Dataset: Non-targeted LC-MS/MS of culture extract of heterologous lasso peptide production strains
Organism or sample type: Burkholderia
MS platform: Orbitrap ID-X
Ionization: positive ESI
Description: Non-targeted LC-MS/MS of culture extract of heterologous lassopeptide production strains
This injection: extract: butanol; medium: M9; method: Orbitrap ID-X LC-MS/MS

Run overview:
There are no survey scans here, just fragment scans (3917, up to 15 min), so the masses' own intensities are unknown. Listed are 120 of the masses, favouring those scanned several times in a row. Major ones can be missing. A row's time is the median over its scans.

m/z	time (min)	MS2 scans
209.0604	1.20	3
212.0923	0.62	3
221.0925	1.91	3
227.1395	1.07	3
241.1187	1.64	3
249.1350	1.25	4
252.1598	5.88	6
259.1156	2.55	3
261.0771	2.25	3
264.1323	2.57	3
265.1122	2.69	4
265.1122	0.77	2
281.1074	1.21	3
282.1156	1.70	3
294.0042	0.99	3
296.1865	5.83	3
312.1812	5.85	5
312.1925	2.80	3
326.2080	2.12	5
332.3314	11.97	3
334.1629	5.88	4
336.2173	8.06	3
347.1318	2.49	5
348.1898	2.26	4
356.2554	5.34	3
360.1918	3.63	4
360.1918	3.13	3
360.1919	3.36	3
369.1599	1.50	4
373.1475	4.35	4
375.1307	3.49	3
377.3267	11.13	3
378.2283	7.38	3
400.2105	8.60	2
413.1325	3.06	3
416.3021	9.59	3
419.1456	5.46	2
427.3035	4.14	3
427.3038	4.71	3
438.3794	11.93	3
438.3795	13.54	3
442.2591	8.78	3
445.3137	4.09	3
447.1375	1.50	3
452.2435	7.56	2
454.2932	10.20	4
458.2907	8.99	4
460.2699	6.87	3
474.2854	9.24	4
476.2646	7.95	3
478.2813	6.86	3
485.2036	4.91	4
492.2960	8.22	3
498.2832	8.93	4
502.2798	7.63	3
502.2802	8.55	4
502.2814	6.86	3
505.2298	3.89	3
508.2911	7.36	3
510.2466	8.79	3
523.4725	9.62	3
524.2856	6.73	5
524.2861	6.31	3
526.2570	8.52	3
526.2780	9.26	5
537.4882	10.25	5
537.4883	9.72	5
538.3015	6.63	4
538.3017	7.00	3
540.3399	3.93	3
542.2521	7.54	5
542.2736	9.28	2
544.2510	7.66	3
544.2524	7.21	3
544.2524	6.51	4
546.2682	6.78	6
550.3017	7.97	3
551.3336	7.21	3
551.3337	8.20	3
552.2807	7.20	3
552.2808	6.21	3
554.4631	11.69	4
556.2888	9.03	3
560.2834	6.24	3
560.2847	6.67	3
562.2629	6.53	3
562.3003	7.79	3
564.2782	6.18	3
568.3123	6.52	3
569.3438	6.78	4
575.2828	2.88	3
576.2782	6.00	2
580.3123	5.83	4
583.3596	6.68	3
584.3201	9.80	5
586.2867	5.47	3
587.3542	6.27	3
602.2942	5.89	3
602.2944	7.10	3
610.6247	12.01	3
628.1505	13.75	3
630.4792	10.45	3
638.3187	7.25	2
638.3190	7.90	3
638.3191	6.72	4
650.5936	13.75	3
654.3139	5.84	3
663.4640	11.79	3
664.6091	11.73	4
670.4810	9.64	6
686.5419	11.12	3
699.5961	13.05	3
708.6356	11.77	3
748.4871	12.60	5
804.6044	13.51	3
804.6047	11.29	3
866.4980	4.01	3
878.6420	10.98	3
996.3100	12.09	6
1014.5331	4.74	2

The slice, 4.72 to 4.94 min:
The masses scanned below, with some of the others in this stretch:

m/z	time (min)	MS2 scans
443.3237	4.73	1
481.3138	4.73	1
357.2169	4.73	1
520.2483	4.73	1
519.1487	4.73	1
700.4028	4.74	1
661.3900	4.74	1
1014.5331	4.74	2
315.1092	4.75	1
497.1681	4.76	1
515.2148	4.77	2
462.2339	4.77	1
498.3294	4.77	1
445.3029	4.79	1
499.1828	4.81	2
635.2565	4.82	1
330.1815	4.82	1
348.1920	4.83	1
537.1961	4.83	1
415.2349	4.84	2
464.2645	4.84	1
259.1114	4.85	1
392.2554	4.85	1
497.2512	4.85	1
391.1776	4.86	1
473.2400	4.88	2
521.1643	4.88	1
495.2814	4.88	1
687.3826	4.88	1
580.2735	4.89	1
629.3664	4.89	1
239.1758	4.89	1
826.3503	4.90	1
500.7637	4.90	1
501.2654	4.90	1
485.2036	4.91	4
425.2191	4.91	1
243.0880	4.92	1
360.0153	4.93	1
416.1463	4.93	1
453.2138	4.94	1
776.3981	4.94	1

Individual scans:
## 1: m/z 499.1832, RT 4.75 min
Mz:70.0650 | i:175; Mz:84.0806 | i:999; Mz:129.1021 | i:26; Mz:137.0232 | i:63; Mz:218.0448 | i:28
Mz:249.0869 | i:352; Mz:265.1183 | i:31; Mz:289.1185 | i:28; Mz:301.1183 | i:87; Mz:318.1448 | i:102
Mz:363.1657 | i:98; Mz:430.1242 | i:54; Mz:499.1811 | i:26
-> Fragments with one fitting formula: 84.0806 C5H10N+, 70.0650 C4H8N+. Ranked ion formulas (unconfirmed): C24H27N4O8+, score 0.13. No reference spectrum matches.

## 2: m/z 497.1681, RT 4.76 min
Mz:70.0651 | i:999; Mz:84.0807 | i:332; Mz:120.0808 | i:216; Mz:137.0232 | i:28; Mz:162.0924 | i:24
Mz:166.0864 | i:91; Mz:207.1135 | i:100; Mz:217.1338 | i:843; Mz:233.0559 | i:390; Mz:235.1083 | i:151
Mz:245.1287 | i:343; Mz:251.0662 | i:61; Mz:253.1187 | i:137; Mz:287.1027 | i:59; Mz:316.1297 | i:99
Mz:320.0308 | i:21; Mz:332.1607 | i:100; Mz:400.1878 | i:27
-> Fragments with one fitting formula: 120.0808 C8H10N+, 84.0807 C5H10N+, 70.0651 C4H8N+. No confident formula. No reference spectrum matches.

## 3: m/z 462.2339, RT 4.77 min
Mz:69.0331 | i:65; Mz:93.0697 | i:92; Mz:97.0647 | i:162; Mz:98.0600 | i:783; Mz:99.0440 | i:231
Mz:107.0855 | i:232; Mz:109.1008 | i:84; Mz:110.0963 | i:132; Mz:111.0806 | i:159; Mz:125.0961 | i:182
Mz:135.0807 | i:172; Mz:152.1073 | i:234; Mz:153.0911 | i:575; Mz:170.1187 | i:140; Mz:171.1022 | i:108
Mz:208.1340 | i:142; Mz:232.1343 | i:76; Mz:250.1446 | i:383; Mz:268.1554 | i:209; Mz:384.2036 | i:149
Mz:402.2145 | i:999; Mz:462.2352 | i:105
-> Assigned product ions: 153.0911 C9H13O2+, 98.0600 C5H8NO+. Composition C21H36NO10+; not identified further.

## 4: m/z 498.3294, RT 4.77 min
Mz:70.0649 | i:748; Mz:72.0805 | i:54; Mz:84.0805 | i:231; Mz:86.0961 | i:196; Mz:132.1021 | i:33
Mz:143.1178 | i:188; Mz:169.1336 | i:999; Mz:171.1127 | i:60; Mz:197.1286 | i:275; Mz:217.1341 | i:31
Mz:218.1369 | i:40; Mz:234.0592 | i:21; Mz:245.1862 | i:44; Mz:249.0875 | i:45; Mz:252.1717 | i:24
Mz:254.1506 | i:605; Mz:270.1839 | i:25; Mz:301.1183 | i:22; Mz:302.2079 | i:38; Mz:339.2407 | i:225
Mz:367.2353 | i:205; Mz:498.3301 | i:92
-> Peaks explained: 254.1506 C12H20N3O3+, 169.1336 C9H17N2O+, 70.0649 C4H8N+. Tentative composition C24H44N5O6+.
Chance of each structure for C24H43N5O6 [M+H]+:
CCC(C)C(NC(=O)C(NC(=O)C1CCCN1)C(C)C)C(=O)NC(C(=O)NCC(=O)O)C(C)CC (in silico), p=0.05
CC(C)CC(N)C(=O)N1CCCC1C(=O)NC(C(=O)NCC(=O)NC(CC(C)C)C(=O)O)C(C)C (in silico), p=0.03
CC(C)CC(NC(=O)C(C)NC(=O)C(NC(=O)C1CCCN1)C(C)C)C(=O)NC(C(=O)O)C(C)C (in silico), p=0.03
something else, p=0.89

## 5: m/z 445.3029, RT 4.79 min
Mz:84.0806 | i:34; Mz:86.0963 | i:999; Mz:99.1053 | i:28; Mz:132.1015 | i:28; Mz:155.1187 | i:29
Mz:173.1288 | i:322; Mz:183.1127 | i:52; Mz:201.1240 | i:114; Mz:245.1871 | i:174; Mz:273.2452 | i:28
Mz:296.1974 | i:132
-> Ion C21H41N4O6+, likely [M+H]+ of C21H40N4O6; structure open.

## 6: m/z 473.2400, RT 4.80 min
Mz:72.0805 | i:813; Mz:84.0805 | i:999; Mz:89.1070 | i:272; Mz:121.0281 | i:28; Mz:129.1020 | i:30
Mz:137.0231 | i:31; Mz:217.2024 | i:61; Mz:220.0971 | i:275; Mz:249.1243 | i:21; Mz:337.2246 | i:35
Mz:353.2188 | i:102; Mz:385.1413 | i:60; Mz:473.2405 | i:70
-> Fragment formulas: 220.0971 C12H14NO3+, 89.1070 C4H13N2+, 84.0805 C5H10N+, 72.0805 C4H10N+. Ion C24H33N4O6+, likely [M+H]+ of C24H32N4O6; structure open. Likely class: Benzene and substituted derivatives.
Chance of each structure for C24H32N4O6 [M+H]+:
NCCCCNC(=O)C(CCCCNC(=O)c1ccccc1O)NC(=O)c1cccc(O)c1O (in silico), p=0.16
NCCCCNC(=O)C(CCCCNC(=O)c1cccc(O)c1O)NC(=O)c1ccccc1O (in silico), p=0.05
something else, p=0.79

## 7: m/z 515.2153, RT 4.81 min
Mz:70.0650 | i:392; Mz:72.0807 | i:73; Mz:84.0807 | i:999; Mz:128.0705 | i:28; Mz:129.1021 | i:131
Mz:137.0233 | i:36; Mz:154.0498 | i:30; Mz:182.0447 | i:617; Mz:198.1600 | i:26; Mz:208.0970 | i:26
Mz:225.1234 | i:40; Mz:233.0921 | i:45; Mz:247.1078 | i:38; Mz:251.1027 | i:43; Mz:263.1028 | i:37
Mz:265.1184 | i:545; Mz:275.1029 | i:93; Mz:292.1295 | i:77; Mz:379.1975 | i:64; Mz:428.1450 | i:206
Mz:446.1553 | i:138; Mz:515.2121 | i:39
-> Fragments with one fitting formula: 129.1021 C6H13N2O+, 84.0807 C5H10N+, 72.0807 C4H10N+, 70.0650 C4H8N+. No confident formula. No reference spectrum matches.

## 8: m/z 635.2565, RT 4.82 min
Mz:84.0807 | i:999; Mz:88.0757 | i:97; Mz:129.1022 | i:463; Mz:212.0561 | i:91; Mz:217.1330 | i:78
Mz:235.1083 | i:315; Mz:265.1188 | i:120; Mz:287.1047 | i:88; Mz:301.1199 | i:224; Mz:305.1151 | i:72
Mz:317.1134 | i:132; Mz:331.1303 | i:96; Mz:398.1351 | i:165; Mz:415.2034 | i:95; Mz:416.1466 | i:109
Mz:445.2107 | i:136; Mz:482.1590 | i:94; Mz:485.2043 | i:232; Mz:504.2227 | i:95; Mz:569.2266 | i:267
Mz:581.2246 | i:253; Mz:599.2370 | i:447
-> Mass differences fit 3 H2O to 581.2246. Fragments with one fitting formula: 129.1022 C6H13N2O+, 88.0757 C4H10NO+, 84.0807 C5H10N+. No confident formula. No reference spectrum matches.

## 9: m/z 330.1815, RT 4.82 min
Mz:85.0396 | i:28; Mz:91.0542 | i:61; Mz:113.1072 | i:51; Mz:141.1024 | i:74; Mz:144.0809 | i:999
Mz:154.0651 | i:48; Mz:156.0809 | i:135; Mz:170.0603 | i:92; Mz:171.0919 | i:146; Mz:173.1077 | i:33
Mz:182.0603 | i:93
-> Assigned ions: 171.0919 C11H11N2+, 144.0809 C10H10N+. Ion C18H24N3O3+, likely [M+H]+ of C18H23N3O3; structure open. Likely class: Carboxylic acids and derivatives.
Chance of each structure for C18H23N3O3 [M+H]+:
CC(C)CC(NC(=O)C1Cc2c([nH]c3ccccc23)CN1)C(=O)O (in silico), p=0.10
CCC(C)C(NC(=O)C1Cc2c([nH]c3ccccc23)CN1)C(=O)O (in silico), p=0.03
something else, p=0.87

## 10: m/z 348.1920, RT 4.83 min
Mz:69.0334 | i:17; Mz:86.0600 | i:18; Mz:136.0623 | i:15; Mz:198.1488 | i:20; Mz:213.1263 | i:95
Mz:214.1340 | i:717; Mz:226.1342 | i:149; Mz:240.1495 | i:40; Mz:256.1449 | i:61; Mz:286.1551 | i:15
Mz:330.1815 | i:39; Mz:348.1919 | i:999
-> Composition C18H26N3O4+; not identified further. Another ion of the same compound would help confirm this.

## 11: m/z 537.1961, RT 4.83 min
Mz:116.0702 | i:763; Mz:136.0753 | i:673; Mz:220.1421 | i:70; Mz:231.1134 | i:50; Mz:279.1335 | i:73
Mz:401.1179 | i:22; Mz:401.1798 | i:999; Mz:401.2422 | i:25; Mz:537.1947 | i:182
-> Fragments with one fitting formula: 116.0702 C5H10NO2+. Ranked ion formulas (unconfirmed): C25H30N4NaO8+, score 0.10. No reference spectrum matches.

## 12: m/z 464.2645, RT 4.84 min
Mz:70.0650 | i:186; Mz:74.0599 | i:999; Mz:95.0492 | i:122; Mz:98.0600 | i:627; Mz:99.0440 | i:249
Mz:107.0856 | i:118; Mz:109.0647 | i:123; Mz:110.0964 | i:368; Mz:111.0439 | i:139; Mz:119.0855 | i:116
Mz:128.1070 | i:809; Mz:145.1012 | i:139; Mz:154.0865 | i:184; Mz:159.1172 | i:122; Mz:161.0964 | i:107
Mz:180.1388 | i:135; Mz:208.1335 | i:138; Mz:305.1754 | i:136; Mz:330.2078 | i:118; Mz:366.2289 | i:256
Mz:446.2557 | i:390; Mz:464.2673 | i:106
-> Peaks explained: 128.1070 C7H14NO+, 98.0600 C5H8NO+, 74.0599 C3H8NO+. Composition C25H38NO7+; not identified further.

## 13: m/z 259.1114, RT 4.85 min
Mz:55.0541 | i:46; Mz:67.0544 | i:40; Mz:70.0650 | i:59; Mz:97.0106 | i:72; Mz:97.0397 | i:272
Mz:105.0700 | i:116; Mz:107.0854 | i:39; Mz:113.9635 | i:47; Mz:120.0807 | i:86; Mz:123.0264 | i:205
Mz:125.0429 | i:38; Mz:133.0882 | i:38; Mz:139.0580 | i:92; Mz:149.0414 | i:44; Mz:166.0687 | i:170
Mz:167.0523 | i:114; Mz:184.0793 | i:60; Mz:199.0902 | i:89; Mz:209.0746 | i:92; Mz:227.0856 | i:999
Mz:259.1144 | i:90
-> Fragments: 227.0856 C10H15N2O2S+, 97.0397 C4H5N2O+. C11H18N2O3S, [M+H]+: COC(=O)CCCCC1SCC2NC(=O)NC21 or an isomer (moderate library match).

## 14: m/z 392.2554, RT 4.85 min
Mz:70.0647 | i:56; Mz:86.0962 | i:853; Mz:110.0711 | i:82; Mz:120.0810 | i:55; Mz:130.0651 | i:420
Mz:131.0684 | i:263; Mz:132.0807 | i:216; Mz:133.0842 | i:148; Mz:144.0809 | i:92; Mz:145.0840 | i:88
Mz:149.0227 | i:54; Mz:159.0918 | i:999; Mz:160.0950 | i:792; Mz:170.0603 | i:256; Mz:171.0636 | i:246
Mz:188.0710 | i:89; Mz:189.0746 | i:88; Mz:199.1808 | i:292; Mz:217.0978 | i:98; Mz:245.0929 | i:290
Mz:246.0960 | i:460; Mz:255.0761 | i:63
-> [M+H]+ of C21H33N3O4; a weak lead is Leu-Leu-Phe, CC(C)CC(N)C(=O)NC(CC(C)C)C(=O)NC(Cc1ccccc1)C(=O)O or something close to it. Likely class: Polypeptides.
Chance of each structure for C21H33N3O4 [M+H]+:
Leu-Leu-Phe, CC(C)CC(N)C(=O)NC(CC(C)C)C(=O)NC(Cc1ccccc1)C(=O)O, p=0.09
Leu-Ile-Phe, CCC(C)C(NC(=O)C(N)CC(C)C)C(=O)NC(Cc1ccccc1)C(=O)O, p=0.04
something else, p=0.87

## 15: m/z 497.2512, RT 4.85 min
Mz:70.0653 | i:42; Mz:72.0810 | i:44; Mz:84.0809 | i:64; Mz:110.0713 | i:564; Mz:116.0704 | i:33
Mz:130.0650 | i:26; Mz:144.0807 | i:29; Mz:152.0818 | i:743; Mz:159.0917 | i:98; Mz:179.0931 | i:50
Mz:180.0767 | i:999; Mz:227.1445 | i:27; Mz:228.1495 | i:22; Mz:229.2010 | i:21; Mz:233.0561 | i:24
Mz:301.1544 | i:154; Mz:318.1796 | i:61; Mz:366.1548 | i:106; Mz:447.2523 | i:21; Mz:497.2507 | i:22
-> Assigned ions: 180.0767 C8H10N3O2+, 152.0818 C7H10N3O+. Ion C25H33N6O5+, likely [M+H]+ of C25H32N6O5; structure open. Likely class: Polypeptides.

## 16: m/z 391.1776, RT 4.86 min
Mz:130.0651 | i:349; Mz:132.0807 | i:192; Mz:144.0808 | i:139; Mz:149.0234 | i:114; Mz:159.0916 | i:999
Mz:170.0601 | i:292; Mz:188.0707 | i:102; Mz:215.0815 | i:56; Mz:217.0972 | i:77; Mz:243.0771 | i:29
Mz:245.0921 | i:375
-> Level 2: H-trp-trp-oh | C22H22N4O3 | [M+H]+ | NC(Cc1c[nH]c2ccccc12)C(=O)NC(Cc1c[nH]c2ccccc12)C(=O)O

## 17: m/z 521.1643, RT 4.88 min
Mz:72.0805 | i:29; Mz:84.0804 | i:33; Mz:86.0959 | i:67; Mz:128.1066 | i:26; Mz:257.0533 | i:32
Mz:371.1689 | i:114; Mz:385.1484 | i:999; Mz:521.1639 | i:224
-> Fragments with one fitting formula: 86.0959 C5H12N+. Ranked ion formulas (unconfirmed): C20H29N2O14+, score 0.16. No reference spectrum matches.

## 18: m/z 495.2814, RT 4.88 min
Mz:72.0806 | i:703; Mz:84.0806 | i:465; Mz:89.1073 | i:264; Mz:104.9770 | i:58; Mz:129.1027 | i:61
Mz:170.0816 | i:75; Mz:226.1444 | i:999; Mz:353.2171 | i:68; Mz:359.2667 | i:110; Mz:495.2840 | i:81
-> Tentative composition C22H40N4NaO7+. Another ion of the same compound would help confirm this.

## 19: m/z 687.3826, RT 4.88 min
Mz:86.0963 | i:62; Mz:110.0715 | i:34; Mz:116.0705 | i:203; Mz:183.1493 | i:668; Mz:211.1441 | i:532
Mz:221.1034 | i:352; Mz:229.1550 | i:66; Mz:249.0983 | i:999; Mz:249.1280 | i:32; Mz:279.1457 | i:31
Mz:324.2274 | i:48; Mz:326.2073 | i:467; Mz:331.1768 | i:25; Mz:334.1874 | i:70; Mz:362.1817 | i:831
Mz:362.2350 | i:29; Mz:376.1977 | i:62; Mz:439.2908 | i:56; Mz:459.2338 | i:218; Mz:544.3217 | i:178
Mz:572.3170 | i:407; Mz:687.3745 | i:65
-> Fragments: 249.0983 C11H13N4O3+, 211.1441 C11H19N2O2+, 183.1493 C10H19N2O+. Ion C33H51N8O8+, likely [M+H]+ of C33H50N8O8; structure open. Likely class: Polypeptides.
Chance of each structure for C33H50N8O8 [M+H]+:
CC(C)CC(NC(=O)C1CCCN1C(=O)C(CC(C)C)NC(=O)C(Cc1cnc[nH]1)NC(=O)C1CCC(=O)N1)C(=O)N1CCCC1C(=O)O (in silico), p=0.07
CCC(C)C(NC(=O)C1CCCN1C(=O)C(CC(C)C)NC(=O)C(Cc1cnc[nH]1)NC(=O)C1CCC(=O)N1)C(=O)N1CCCC1C(=O)O (in silico), p=0.05
something else, p=0.88

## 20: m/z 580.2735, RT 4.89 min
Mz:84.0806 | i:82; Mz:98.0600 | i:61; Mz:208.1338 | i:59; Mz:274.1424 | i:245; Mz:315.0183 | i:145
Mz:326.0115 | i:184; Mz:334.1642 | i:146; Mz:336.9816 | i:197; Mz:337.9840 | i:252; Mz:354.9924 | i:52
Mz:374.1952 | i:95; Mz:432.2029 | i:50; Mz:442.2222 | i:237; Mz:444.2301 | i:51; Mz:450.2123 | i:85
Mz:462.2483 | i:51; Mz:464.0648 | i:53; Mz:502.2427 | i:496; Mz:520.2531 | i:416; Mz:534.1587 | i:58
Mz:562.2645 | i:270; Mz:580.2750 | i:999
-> Mass differences fit C2H4O2 to 520.2531. Assigned ions: 562.2645 C27H41NNaO10+, 442.2222 C25H32NO6+, 326.0115 C10H9NNaO10+. Tentative composition C27H43NNaO11+.

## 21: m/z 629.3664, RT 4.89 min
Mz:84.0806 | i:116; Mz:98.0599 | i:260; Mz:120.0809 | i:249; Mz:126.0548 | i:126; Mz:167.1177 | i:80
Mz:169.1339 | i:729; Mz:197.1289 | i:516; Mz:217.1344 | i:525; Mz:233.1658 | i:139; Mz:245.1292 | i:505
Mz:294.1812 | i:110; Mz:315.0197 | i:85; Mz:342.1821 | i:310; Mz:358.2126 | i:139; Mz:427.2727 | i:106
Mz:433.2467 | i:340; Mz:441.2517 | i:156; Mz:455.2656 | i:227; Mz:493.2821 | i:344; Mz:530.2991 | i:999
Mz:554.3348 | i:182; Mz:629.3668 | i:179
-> Assigned product ions: 245.1292 C14H17N2O2+, 217.1344 C13H17N2O+, 197.1289 C10H17N2O2+, 169.1339 C9H17N2O+. Ion C32H49N6O7+, likely [M+H]+ of C32H48N6O7; structure open. Likely class: Polypeptides.
Chance of each structure for C32H48N6O7 [M+H]+:
CC(C)CC(NC(=O)C(Cc1ccccc1)NC(=O)C1CCCN1C(=O)C1CCCN1C(=O)C(N)C(C)C)C(=O)NCC(=O)O (in silico), p=0.12
CCC(C)C(NC(=O)C(Cc1ccccc1)NC(=O)C1CCCN1C(=O)C1CCCN1C(=O)C(N)C(C)C)C(=O)NCC(=O)O (in silico), p=0.05
something else, p=0.83

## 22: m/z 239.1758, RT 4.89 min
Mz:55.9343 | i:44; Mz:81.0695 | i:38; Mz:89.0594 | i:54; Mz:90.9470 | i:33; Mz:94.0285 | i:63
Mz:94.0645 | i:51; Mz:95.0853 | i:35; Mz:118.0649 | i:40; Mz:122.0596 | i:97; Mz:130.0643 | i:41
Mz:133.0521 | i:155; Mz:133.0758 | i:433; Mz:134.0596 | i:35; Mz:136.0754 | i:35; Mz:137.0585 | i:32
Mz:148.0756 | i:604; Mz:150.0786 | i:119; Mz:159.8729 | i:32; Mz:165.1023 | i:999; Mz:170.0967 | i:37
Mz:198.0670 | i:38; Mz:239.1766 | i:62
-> Assigned product ions: 165.1023 C9H13N2O+, 122.0596 C7H8NO+. Ion C13H23N2O2+, likely [M+H]+ of C13H22N2O2; structure open. Some main peaks are unassigned, so the spectrum may be mixed.

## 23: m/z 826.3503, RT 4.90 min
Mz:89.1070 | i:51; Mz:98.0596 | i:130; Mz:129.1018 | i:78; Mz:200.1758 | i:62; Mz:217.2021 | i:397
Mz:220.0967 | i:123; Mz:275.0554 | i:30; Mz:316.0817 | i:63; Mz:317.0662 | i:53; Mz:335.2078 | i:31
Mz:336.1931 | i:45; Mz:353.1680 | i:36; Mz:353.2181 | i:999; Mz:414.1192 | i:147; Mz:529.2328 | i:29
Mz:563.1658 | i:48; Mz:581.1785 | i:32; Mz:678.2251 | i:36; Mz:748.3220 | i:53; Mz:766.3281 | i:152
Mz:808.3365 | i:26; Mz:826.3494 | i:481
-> Mass differences fit C2H4O2 to 766.3281. Fragments with one fitting formula: 89.1070 C4H13N2+. No confident formula. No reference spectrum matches.

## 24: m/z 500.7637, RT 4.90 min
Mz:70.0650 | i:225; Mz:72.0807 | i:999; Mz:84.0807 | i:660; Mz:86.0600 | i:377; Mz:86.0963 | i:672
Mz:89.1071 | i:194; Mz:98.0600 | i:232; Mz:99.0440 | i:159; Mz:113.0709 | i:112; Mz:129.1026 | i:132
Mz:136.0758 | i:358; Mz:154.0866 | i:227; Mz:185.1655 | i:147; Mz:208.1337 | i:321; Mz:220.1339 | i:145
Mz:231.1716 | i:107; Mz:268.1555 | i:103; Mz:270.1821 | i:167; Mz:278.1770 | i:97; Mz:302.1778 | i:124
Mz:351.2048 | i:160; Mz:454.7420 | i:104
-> Fragments with one fitting formula: 136.0758 C8H10NO+, 86.0963 C5H12N+, 86.0600 C4H8NO+, 84.0807 C5H10N+, 72.0807 C4H10N+. No confident formula. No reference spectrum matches.

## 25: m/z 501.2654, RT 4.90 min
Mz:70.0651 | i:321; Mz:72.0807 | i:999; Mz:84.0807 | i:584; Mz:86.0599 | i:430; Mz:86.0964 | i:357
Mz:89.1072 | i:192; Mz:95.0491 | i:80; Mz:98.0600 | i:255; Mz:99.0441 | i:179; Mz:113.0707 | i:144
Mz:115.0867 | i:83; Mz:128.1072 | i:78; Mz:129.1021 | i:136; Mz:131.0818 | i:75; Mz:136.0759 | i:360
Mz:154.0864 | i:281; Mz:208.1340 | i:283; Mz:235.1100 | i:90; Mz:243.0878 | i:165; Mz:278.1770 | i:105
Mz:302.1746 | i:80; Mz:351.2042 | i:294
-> Fragments with one fitting formula: 136.0759 C8H10NO+, 86.0964 C5H12N+, 86.0599 C4H8NO+, 84.0807 C5H10N+, 72.0807 C4H10N+. No confident formula. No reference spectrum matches.

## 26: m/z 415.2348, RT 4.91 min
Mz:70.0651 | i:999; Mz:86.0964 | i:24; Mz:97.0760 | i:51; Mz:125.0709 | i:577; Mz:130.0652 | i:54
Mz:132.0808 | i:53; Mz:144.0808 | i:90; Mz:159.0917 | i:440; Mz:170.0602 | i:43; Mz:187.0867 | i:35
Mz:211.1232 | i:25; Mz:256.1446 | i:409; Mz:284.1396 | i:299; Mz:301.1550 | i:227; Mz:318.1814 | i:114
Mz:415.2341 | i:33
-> Fragments: 301.1550 C17H21N2O3+, 284.1396 C16H18N3O2+, 256.1446 C15H18N3O+, 159.0917 C10H11N2+, 125.0709 C6H9N2O+, 70.0651 C4H8N+. [M+H]+ of C22H30N4O4; a weak lead is CCC(C)C(NC(=O)C(Cc1c[nH]c2ccccc12)NC(=O)C1CCCN1)C(=O)O or something close to it. Likely class: Carboxylic acids and derivatives.
Chance of each structure for C22H30N4O4 [M+H]+:
CCC(C)C(NC(=O)C(Cc1c[nH]c2ccccc12)NC(=O)C1CCCN1)C(=O)O, p=0.24
CC(C)CC(NC(=O)C(Cc1c[nH]c2ccccc12)NC(=O)C1CCCN1)C(=O)O, p=0.12
something else, p=0.64

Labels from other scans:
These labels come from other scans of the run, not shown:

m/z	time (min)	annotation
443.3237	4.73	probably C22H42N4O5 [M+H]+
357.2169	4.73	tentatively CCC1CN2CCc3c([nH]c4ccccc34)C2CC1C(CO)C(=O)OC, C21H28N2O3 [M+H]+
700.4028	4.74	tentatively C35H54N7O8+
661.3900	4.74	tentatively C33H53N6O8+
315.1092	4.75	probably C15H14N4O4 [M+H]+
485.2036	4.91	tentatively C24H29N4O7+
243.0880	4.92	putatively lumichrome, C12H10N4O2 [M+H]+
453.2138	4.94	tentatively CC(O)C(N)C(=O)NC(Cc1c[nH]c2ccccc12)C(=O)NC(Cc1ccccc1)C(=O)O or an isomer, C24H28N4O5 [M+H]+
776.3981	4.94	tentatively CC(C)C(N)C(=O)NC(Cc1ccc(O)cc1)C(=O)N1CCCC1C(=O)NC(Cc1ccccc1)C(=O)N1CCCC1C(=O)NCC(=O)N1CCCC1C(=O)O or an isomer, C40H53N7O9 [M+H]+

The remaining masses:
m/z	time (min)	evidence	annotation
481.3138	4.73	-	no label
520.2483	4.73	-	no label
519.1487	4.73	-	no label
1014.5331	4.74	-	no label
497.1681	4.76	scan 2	no label
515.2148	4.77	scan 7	no label
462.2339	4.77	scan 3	C21H36NO10+
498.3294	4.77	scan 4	tentatively C24H44N5O6+
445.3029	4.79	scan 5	probably C21H40N4O6 [M+H]+
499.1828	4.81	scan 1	no label
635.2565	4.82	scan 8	no label
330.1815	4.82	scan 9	probably C18H23N3O3 [M+H]+
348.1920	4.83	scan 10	probably C18H26N3O4+
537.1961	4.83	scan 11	no label
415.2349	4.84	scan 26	tentatively CCC(C)C(NC(=O)C(Cc1c[nH]c2ccccc12)NC(=O)C1CCCN1)C(=O)O or an isomer, C22H30N4O4 [M+H]+
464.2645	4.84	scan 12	C25H38NO7+
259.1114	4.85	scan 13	tentatively COC(=O)CCCCC1SCC2NC(=O)NC21 or an isomer, C11H18N2O3S [M+H]+
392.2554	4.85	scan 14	tentatively Leu-Leu-Phe or an isomer, C21H33N3O4 [M+H]+
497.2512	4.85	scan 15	probably C25H32N6O5 [M+H]+
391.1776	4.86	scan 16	putatively H-trp-trp-oh, C22H22N4O3 [M+H]+
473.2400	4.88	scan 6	probably C24H32N4O6 [M+H]+
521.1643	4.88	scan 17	no label
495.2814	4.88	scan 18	tentatively C22H40N4NaO7+
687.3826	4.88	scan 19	probably C33H50N8O8 [M+H]+
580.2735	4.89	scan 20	tentatively C27H43NNaO11+
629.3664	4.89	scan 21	probably C32H48N6O7 [M+H]+
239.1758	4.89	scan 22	probably C13H22N2O2 [M+H]+ (the spectrum may be mixed)
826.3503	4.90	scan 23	no label
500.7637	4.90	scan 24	no label
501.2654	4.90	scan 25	no label
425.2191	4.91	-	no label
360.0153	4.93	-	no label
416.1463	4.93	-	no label